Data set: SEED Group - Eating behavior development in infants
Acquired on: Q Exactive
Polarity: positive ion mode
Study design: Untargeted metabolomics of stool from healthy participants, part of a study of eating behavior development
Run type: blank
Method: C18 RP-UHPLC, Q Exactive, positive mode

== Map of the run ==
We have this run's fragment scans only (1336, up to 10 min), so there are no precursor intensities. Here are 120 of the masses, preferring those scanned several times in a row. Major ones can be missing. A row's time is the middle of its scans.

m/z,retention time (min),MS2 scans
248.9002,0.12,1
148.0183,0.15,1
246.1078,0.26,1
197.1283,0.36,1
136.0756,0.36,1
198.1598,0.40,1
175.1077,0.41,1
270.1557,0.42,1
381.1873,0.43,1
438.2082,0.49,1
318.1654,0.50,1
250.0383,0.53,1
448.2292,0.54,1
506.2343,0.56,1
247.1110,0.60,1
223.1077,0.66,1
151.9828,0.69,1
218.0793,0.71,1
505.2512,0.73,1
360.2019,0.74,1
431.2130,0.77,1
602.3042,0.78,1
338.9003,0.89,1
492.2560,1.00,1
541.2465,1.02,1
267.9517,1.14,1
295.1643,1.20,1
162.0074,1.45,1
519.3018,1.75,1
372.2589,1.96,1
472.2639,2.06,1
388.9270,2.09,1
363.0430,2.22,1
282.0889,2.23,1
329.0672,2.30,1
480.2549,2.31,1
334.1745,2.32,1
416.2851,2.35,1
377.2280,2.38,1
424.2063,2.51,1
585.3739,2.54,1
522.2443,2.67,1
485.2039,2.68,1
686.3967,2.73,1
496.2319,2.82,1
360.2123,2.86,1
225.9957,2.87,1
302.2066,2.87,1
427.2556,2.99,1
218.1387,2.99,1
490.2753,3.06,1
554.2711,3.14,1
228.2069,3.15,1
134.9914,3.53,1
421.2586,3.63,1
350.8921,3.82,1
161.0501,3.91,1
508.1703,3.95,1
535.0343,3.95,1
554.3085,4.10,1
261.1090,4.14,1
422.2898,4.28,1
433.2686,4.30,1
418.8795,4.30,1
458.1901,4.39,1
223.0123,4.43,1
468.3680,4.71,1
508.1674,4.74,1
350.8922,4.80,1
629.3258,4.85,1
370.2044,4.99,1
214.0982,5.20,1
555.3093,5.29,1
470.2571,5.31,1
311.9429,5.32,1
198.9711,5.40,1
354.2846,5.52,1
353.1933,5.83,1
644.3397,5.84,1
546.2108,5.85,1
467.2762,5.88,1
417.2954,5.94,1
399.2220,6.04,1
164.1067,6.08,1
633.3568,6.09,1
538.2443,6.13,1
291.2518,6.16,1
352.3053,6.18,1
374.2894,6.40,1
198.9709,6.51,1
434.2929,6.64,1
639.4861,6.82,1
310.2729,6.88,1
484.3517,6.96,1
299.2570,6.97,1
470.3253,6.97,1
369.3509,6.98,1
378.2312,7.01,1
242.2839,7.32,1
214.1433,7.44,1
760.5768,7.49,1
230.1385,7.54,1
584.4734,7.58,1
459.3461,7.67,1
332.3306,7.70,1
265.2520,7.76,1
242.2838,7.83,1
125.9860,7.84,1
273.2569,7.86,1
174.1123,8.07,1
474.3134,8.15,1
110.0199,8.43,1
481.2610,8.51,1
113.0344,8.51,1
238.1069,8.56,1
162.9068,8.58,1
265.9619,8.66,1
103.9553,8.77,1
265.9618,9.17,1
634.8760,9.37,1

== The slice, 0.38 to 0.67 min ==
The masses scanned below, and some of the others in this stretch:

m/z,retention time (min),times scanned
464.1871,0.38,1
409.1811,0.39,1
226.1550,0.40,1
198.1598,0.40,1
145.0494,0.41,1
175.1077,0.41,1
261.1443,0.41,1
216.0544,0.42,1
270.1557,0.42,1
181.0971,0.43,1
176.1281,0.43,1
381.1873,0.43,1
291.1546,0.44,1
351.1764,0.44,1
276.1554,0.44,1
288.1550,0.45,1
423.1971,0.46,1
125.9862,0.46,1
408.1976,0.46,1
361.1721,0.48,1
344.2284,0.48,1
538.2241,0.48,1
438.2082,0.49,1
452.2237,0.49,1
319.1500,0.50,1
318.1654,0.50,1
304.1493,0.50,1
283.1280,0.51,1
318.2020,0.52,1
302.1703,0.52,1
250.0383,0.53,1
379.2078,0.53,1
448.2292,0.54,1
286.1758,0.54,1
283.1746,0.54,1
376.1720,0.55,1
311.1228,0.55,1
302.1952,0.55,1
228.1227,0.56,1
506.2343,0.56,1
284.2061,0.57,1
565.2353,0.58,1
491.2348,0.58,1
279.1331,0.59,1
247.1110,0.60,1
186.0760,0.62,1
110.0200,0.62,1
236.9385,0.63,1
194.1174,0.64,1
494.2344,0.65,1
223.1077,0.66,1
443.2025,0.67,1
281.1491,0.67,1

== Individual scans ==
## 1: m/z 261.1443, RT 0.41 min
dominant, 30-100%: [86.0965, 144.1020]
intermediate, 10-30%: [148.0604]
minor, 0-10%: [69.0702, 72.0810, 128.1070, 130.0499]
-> Formula C11H20N2O5, ion [M+H]+. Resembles Leu-Glu (CC(C)CC(N)C(=O)NC(CCC(=O)O)C(=O)O) but not peak for peak; possibly an isomer. Belongs to Organic acids and derivatives / Carboxylic acids and derivatives.
Annotated peaks:
148.0604 C5H10NO4+
130.0499 C5H8NO3+
86.0965 C5H12N+
72.0810 C4H10N+
69.0702 C5H9+

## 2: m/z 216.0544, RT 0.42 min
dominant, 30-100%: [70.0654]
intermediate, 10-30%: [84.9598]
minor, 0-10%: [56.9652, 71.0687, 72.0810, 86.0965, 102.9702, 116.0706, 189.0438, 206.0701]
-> Fragments with one fitting formula: 72.0810 C4H10N+, 70.0654 C4H8N+. Possible markers: 70.0654 (proline immonium).

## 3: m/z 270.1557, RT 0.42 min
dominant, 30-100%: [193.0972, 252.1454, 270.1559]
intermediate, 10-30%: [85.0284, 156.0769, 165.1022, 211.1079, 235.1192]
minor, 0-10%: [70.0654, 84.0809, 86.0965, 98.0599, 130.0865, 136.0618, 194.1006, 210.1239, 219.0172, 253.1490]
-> Likely formula C11H19N5O3 ([M+H]+, ion C11H20N5O3+).
Possible structures for C11H19N5O3 [M+H]+ (probability):
0.16 N=C(N)NCCCC1NC(=O)C2(O)CCCN2C1=O (in silico)
0.03 N=C(N)NCCCC1(O)NC(=O)C2CCCN2C1=O (in silico)
0.81 not listed
Annotated peaks:
270.1559 precursor
252.1454 C11H18N5O2+
235.1192 C11H15N4O2+
211.1079 C10H15N2O3+
210.1239 C10H16N3O2+
193.0972 C10H13N2O2+
165.1022 C9H13N2O+
156.0769 C6H10N3O2+
136.0618 C5H6N5+
130.0865 C6H12NO2+
98.0599 C5H8NO+
86.0965 C5H12N+
85.0284 C4H5O2+
84.0809 C5H10N+
70.0654 C4H8N+

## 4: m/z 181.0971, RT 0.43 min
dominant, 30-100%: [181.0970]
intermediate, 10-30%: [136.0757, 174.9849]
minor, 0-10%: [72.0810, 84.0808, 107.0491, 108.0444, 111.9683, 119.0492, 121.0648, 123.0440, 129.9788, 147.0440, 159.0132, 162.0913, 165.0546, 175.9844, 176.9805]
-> The ion is C9H13N2O2+.
Annotated peaks:
181.0970 precursor
136.0757 C8H10NO+
123.0440 C7H7O2+
121.0648 C8H9O+
119.0492 C8H7O+
108.0444 C6H6NO+
107.0491 C7H7O+
84.0808 C5H10N+
72.0810 C4H10N+

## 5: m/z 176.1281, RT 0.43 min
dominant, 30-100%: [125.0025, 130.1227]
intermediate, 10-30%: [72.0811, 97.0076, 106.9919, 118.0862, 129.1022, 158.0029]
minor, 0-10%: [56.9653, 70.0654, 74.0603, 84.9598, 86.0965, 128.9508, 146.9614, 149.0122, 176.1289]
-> Likely formula C8H17NO3 ([M+H]+, ion C8H18NO3+). Likely class: Carboxylic acids and derivatives.
Annotated peaks:
176.1289 precursor
130.1227 C7H16NO+
118.0862 C5H12NO2+
86.0965 C5H12N+
74.0603 C3H8NO+
72.0811 C4H10N+
70.0654 C4H8N+

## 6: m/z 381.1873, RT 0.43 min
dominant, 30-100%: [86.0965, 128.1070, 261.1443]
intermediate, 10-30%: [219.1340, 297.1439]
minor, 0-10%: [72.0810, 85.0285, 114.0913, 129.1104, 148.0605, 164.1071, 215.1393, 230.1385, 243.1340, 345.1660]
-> Ion formula probably C15H29N2O9+.
Possible structures for C15H28N2O9 [M+H]+ (probability):
0.09 CCC(C)C(NCC1(O)OCC(O)C(O)C1O)C(=O)NC(CO)C(=O)O
0.04 CC(C)CC(NC1OC(CO)C(O)C(O)C1O)C(=O)NC(CO)C(=O)O (in silico)
0.87 not listed
Annotated peaks:
345.1660 C15H25N2O7+
297.1439 C14H21N2O5+
261.1443 C11H21N2O5+
243.1340 C11H19N2O4+
230.1385 C11H20NO4+
219.1340 C9H19N2O4+
215.1393 C10H19N2O3+
164.1071 C10H14NO+
148.0605 C5H10NO4+
128.1070 C7H14NO+
114.0913 C6H12NO+
86.0965 C5H12N+
85.0285 C4H5O2+
72.0810 C4H10N+

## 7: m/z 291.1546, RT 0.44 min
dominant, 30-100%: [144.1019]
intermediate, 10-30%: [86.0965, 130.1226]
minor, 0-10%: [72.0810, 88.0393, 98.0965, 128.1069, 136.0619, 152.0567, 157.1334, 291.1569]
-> Likely formula C12H22N2O6 ([M+H]+, ion C12H23N2O6+). Likely class: Carboxylic acids and derivatives.
Annotated peaks:
291.1569 precursor
157.1334 C8H17N2O+
144.1019 C7H14NO2+
130.1226 C7H16NO+
128.1069 C7H14NO+
98.0965 C6H12N+
88.0393 C3H6NO2+
86.0965 C5H12N+
72.0810 C4H10N+

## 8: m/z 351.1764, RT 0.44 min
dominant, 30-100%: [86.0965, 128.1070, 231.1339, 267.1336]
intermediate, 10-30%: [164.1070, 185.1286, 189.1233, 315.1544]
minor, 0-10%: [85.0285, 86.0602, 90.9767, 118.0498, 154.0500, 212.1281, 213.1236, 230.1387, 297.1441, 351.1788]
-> Likely formula C14H26N2O8 ([M+H]+, ion C14H27N2O8+). Likely class: Carboxylic acids and derivatives.
Annotated peaks:
351.1788 precursor
315.1544 C14H23N2O6+
297.1441 C14H21N2O5+
267.1336 C13H19N2O4+
231.1339 C10H19N2O4+
230.1387 C11H20NO4+
213.1236 C10H17N2O3+
212.1281 C11H18NO3+
189.1233 C8H17N2O3+
185.1286 C9H17N2O2+
164.1070 C10H14NO+
154.0500 C7H8NO3+
128.1070 C7H14NO+
118.0498 C4H8NO3+
86.0965 C5H12N+
86.0602 C4H8NO+
85.0285 C4H5O2+

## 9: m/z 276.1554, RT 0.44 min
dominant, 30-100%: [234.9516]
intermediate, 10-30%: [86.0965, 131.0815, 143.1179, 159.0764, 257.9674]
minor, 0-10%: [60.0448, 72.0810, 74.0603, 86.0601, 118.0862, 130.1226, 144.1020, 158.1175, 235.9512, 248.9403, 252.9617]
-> Ion formula probably C11H22N3O5+. This ion alone may not settle the call. Some main peaks are unassigned, so the spectrum may be mixed.

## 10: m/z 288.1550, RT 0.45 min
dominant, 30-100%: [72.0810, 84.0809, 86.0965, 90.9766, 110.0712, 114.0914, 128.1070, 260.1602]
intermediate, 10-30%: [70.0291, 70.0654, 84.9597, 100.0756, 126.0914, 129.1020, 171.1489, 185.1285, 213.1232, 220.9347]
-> Likely formula C12H21N3O5 ([M+H]+, ion C12H22N3O5+).
Annotated peaks:
260.1602 C11H22N3O4+
213.1232 C10H17N2O3+
185.1285 C9H17N2O2+
171.1489 C9H19N2O+
129.1020 C6H13N2O+
128.1070 C7H14NO+
126.0914 C7H12NO+
114.0914 C6H12NO+
110.0712 C5H8N3+
100.0756 C5H10NO+
86.0965 C5H12N+
84.0809 C5H10N+
72.0810 C4H10N+
70.0654 C4H8N+
70.0291 C3H4NO+

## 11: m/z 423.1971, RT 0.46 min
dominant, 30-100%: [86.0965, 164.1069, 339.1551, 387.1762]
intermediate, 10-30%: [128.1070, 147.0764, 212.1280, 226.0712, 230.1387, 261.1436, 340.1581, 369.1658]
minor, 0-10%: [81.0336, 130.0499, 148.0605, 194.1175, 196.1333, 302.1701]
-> Likely formula C17H30N2O10 ([M+H]+, ion C17H31N2O10+). Likely class: Carboxylic acids and derivatives.
Possible structures for C17H30N2O10 [M+H]+ (probability):
0.14 N-Fructosyl isoleucylglutamate, CCC(C)C(NCC1(O)OCC(O)C(O)C1O)C(=O)NC(CCC(=O)O)C(=O)O
0.10 CC(C)CC(NCC(=O)C(O)C(O)C(O)CO)C(=O)NC(CCC(=O)O)C(=O)O (in silico)
0.76 not listed
Annotated peaks:
387.1762 C17H27N2O8+
369.1658 C17H25N2O7+
339.1551 C16H23N2O6+
261.1436 C11H21N2O5+
230.1387 C11H20NO4+
226.0712 C10H12NO5+
212.1280 C11H18NO3+
196.1333 C11H18NO2+
194.1175 C11H16NO2+
164.1069 C10H14NO+
148.0605 C5H10NO4+
147.0764 C5H11N2O3+
130.0499 C5H8NO3+
128.1070 C7H14NO+
86.0965 C5H12N+
81.0336 C5H5O+

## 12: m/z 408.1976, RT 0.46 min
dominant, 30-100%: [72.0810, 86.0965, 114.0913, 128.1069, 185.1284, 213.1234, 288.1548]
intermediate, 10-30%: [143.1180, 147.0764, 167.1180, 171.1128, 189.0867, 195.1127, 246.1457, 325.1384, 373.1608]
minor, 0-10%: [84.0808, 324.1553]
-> Likely formula C16H29N3O9 ([M+H]+, ion C16H30N3O9+).
Annotated peaks:
373.1608 C16H25N2O8+
325.1384 C15H21N2O6+
324.1553 C15H22N3O5+
288.1548 C12H22N3O5+
246.1457 C10H20N3O4+
213.1234 C10H17N2O3+
195.1127 C10H15N2O2+
189.0867 C7H13N2O4+
185.1284 C9H17N2O2+
171.1128 C8H15N2O2+
167.1180 C9H15N2O+
147.0764 C5H11N2O3+
143.1180 C7H15N2O+
128.1069 C7H14NO+
114.0913 C6H12NO+
86.0965 C5H12N+
84.0808 C5H10N+
72.0810 C4H10N+

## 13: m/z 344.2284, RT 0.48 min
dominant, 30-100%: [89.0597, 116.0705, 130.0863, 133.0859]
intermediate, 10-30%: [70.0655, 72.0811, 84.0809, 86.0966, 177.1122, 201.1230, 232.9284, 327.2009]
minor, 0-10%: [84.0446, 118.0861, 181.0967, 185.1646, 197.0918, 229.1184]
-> The ion is C14H34NO8+. Likely class: Organooxygen compounds.
Annotated peaks:
327.2009 C14H31O8+
177.1122 C8H17O4+
133.0859 C6H13O3+
89.0597 C4H9O2+

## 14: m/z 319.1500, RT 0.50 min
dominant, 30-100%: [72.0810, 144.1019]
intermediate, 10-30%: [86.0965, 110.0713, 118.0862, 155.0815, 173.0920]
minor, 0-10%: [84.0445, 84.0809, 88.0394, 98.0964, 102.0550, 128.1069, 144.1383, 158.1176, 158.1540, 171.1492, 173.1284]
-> Likely formula C13H22N2O7 ([M+H]+, ion C13H23N2O7+). Likely class: Carboxylic acids and derivatives.
Annotated peaks:
173.1284 C8H17N2O2+
173.0920 C7H13N2O3+
171.1492 C9H19N2O+
158.1540 C9H20NO+
158.1176 C8H16NO2+
155.0815 C7H11N2O2+
144.1383 C8H18NO+
144.1019 C7H14NO2+
128.1069 C7H14NO+
118.0862 C5H12NO2+
102.0550 C4H8NO2+
98.0964 C6H12N+
88.0394 C3H6NO2+
86.0965 C5H12N+
84.0809 C5H10N+
84.0445 C4H6NO+
72.0810 C4H10N+

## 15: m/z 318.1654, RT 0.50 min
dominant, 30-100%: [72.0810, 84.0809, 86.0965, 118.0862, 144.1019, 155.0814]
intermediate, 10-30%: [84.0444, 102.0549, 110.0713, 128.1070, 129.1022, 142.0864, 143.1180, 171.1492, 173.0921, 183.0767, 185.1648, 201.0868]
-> Likely formula C13H23N3O6 ([M+H]+, ion C13H24N3O6+).
Possible structures for C13H23N3O6 [M+H]+ (probability):
0.08 Glu-Ala-Val, CC(NC(=O)C(N)CCC(=O)O)C(=O)NC(C(=O)O)C(C)C
0.05 Val-Ala-Glu, CC(NC(=O)C(N)C(C)C)C(=O)NC(CCC(=O)O)C(=O)O
0.87 not listed
Annotated peaks:
201.0868 C8H13N2O4+
185.1648 C10H21N2O+
183.0767 C8H11N2O3+
173.0921 C7H13N2O3+
171.1492 C9H19N2O+
155.0814 C7H11N2O2+
144.1019 C7H14NO2+
143.1180 C7H15N2O+
142.0864 C7H12NO2+
129.1022 C6H13N2O+
128.1070 C7H14NO+
118.0862 C5H12NO2+
110.0713 C5H8N3+
102.0549 C4H8NO2+
86.0965 C5H12N+
84.0809 C5H10N+
84.0444 C4H6NO+
72.0810 C4H10N+

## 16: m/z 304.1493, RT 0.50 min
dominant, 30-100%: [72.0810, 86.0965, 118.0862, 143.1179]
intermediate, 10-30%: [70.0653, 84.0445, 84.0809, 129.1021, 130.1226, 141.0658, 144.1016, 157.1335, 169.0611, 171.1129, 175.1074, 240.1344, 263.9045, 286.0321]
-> Likely formula C12H21N3O6 ([M+H]+, ion C12H22N3O6+).
Annotated peaks:
240.1344 C11H18N3O3+
175.1074 C7H15N2O3+
171.1129 C8H15N2O2+
169.0611 C7H9N2O3+
157.1335 C8H17N2O+
144.1016 C7H14NO2+
143.1179 C7H15N2O+
141.0658 C6H9N2O2+
130.1226 C7H16NO+
129.1021 C6H13N2O+
118.0862 C5H12NO2+
86.0965 C5H12N+
84.0809 C5H10N+
84.0445 C4H6NO+
72.0810 C4H10N+
70.0653 C4H8N+

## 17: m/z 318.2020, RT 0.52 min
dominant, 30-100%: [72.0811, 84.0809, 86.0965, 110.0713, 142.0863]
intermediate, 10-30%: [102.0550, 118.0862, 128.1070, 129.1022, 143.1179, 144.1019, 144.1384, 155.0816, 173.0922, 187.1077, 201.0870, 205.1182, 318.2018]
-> Likely formula C14H27N3O5 ([M+H]+, ion C14H28N3O5+).
Annotated peaks:
318.2018 precursor
205.1182 C8H17N2O4+
201.0870 C8H13N2O4+
187.1077 C8H15N2O3+
173.0922 C7H13N2O3+
155.0816 C7H11N2O2+
144.1384 C8H18NO+
144.1019 C7H14NO2+
143.1179 C7H15N2O+
142.0863 C7H12NO2+
129.1022 C6H13N2O+
128.1070 C7H14NO+
118.0862 C5H12NO2+
110.0713 C5H8N3+
102.0550 C4H8NO2+
86.0965 C5H12N+
84.0809 C5H10N+
72.0811 C4H10N+

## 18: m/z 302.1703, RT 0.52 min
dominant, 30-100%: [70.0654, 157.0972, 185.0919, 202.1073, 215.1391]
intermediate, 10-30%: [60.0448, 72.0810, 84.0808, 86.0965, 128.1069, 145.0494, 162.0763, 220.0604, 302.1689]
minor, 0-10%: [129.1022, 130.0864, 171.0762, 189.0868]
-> Likely formula C13H23N3O5 ([M+H]+, ion C13H24N3O5+). Likely class: Carboxylic acids and derivatives.
Annotated peaks:
302.1689 precursor
215.1391 C10H19N2O3+
202.1073 C9H16NO4+
189.0868 C7H13N2O4+
185.0919 C8H13N2O3+
171.0762 C7H11N2O3+
162.0763 C6H12NO4+
157.0972 C7H13N2O2+
145.0494 C6H9O4+
130.0864 C6H12NO2+
129.1022 C6H13N2O+
128.1069 C7H14NO+
86.0965 C5H12N+
84.0808 C5H10N+
72.0810 C4H10N+
70.0654 C4H8N+
60.0448 C2H6NO+

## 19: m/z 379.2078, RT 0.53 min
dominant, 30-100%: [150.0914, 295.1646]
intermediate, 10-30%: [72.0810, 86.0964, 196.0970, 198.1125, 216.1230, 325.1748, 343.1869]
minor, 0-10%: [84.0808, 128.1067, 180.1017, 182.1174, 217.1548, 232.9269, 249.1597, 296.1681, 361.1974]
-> Likely formula C16H30N2O8 ([M+H]+, ion C16H31N2O8+). Likely class: Carboxylic acids and derivatives.
Possible structures for C16H30N2O8 [M+H]+ (probability):
0.12 CC(C)C(NC(=O)C(NCC(=O)C(O)C(O)C(O)CO)C(C)C)C(=O)O (in silico)
0.04 CC(C)C(NC(=O)C(NCC1(O)OC(CO)C(O)C1O)C(C)C)C(=O)O (in silico)
0.84 not listed
Annotated peaks:
361.1974 C16H29N2O7+
343.1869 C16H27N2O6+
325.1748 C16H25N2O5+
295.1646 C15H23N2O4+
249.1597 C14H21N2O2+
217.1548 C10H21N2O3+
216.1230 C10H18NO4+
198.1125 C10H16NO3+
196.0970 C10H14NO3+
182.1174 C10H16NO2+
180.1017 C10H14NO2+
150.0914 C9H12NO+
128.1067 C7H14NO+
86.0964 C5H12N+
84.0808 C5H10N+
72.0810 C4H10N+

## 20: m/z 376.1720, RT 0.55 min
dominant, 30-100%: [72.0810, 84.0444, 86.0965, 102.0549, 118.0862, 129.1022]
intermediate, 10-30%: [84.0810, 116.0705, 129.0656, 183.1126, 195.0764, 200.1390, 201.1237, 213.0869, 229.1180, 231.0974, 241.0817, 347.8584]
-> Tentatively Glu-Glu-Val, CC(C)C(NC(=O)C(CCC(=O)O)NC(=O)C(N)CCC(=O)O)C(=O)O or a related isomer (C15H25N3O8, [M+H]+).
Annotated peaks:
241.0817 C10H13N2O5+
231.0974 C9H15N2O5+
229.1180 C10H17N2O4+
213.0869 C9H13N2O4+
201.1237 C9H17N2O3+
200.1390 C9H18N3O2+
195.0764 C9H11N2O3+
183.1126 C9H15N2O2+
129.1022 C6H13N2O+
129.0656 C5H9N2O2+
118.0862 C5H12NO2+
116.0705 C5H10NO2+
102.0549 C4H8NO2+
86.0965 C5H12N+
84.0810 C5H10N+
84.0444 C4H6NO+
72.0810 C4H10N+

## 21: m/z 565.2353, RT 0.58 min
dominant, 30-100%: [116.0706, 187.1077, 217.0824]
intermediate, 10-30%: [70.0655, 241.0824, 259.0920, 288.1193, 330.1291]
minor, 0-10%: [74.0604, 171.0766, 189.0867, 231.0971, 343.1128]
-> Fragments with one fitting formula: 116.0706 C5H10NO2+, 74.0604 C3H8NO+, 70.0655 C4H8N+. Tentative formulas, best first: C22H37N4O13+, score 0.29.

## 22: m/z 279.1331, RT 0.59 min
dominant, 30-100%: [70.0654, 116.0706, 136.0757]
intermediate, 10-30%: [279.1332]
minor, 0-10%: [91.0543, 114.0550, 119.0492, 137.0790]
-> Putatively tyrosyl-proline (C14H18N2O4, [M+H]+): NC(Cc1ccc(O)cc1)C(=O)N1CCCC1C(=O)O Regioisomers cannot be ruled out by MS2.
Annotated peaks:
279.1332 precursor
136.0757 C8H10NO+ tyrosine immonium
119.0492 C8H7O+
116.0706 C5H10NO2+ (*N1CCCC1C(=O)O)
114.0550 C5H8NO2+ (*N1CCCC1C(=O)O)
91.0543 C7H7+ benzyl/tropylium
70.0654 C4H8N+ pyrrolinium (proline/pyrrolidine immonium)

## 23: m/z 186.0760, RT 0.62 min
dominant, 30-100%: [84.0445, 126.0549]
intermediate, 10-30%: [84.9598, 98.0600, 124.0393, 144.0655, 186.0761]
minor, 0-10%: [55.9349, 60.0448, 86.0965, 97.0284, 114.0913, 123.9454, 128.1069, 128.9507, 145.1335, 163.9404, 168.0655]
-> The ion is C8H12NO4+.
Possible structures for C8H13NO5 [M+H-H2O]+ (probability):
0.17 CC(=O)NC1C2OCC(O2)C(O)C1O
0.83 not listed
Annotated peaks:
186.0761 precursor
168.0655 C8H10NO3+
144.0655 C6H10NO3+
126.0549 C6H8NO2+
124.0393 C6H6NO2+
114.0913 C6H12NO+
98.0600 C5H8NO+
97.0284 C5H5O2+
86.0965 C5H12N+
84.0445 C4H6NO+
60.0448 C2H6NO+

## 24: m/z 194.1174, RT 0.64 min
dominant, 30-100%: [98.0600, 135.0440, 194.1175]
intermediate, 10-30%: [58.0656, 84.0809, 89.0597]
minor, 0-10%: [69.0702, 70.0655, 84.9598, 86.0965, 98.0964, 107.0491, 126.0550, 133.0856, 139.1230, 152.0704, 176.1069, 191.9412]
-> The ion is C11H16NO2+.
Possible structures for C11H16NO2 [M]+ (probability):
0.06 C[N+](C)(C)CC(=O)c1ccc(O)cc1 (in silico)
0.04 (4-carboxyphenyl)methyl-trimethylazanium, C[N+](C)(C)Cc1ccc(C(=O)O)cc1
0.90 not listed
Annotated peaks:
194.1175 precursor
176.1069 C11H14NO+
152.0704 C8H10NO2+
135.0440 C8H7O2+
126.0550 C6H8NO2+
107.0491 C7H7O+
98.0964 C6H12N+
98.0600 C5H8NO+
86.0965 C5H12N+
84.0809 C5H10N+
70.0655 C4H8N+
69.0702 C5H9+
58.0656 C3H8N+

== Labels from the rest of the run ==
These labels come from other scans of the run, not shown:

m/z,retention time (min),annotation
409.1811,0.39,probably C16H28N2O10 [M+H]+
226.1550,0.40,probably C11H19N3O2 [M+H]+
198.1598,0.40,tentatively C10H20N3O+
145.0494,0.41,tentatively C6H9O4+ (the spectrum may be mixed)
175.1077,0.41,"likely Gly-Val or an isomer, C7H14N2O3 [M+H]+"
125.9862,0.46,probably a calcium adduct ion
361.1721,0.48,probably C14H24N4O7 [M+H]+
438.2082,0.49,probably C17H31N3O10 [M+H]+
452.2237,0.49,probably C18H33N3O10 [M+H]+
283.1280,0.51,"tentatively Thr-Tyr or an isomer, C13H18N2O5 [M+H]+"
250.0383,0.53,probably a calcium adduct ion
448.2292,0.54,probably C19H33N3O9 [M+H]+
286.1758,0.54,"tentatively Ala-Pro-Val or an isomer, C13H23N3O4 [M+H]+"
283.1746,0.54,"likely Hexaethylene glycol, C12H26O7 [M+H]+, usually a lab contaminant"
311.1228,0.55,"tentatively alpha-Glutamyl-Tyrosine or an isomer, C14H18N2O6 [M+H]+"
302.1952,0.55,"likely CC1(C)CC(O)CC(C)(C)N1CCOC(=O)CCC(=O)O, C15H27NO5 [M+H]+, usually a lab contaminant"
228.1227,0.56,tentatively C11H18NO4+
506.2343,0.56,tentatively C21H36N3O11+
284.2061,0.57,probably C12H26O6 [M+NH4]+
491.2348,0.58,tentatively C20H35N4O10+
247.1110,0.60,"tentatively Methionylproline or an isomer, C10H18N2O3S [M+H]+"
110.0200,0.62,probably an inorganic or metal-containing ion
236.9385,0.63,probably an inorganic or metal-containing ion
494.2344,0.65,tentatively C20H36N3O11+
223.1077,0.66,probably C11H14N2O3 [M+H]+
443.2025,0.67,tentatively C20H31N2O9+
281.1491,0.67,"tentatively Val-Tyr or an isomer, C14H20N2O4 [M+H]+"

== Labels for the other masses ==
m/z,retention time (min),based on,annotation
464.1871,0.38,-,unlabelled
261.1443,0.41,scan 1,"tentatively Leu-Glu or an isomer, C11H20N2O5 [M+H]+"
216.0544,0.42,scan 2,unlabelled
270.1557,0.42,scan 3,probably C11H19N5O3 [M+H]+
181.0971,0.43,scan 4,C9H13N2O2+
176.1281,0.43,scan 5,probably C8H17NO3 [M+H]+
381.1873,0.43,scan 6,tentatively C15H29N2O9+
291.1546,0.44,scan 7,probably C12H22N2O6 [M+H]+
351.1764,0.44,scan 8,probably C14H26N2O8 [M+H]+
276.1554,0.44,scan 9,tentatively C11H22N3O5+ (the spectrum may be mixed)
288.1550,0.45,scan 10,probably C12H21N3O5 [M+H]+
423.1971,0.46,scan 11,probably C17H30N2O10 [M+H]+
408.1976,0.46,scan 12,probably C16H29N3O9 [M+H]+
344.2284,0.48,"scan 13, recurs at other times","C14H34NO8+ (perhaps background, or a peak's tail)"
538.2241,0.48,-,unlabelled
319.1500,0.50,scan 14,probably C13H22N2O7 [M+H]+
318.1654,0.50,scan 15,probably C13H23N3O6 [M+H]+
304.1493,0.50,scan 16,probably C12H21N3O6 [M+H]+
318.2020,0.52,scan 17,probably C14H27N3O5 [M+H]+
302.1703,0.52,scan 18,probably C13H23N3O5 [M+H]+
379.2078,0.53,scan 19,probably C16H30N2O8 [M+H]+
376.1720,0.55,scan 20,"tentatively Glu-Glu-Val or an isomer, C15H25N3O8 [M+H]+"
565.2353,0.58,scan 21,unlabelled
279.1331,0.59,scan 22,"putatively tyrosyl-proline, C14H18N2O4 [M+H]+"
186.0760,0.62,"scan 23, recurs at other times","C8H12NO4+ (perhaps background, or a peak's tail)"
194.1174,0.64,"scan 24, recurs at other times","C11H16NO2+ (perhaps background, or a peak's tail)"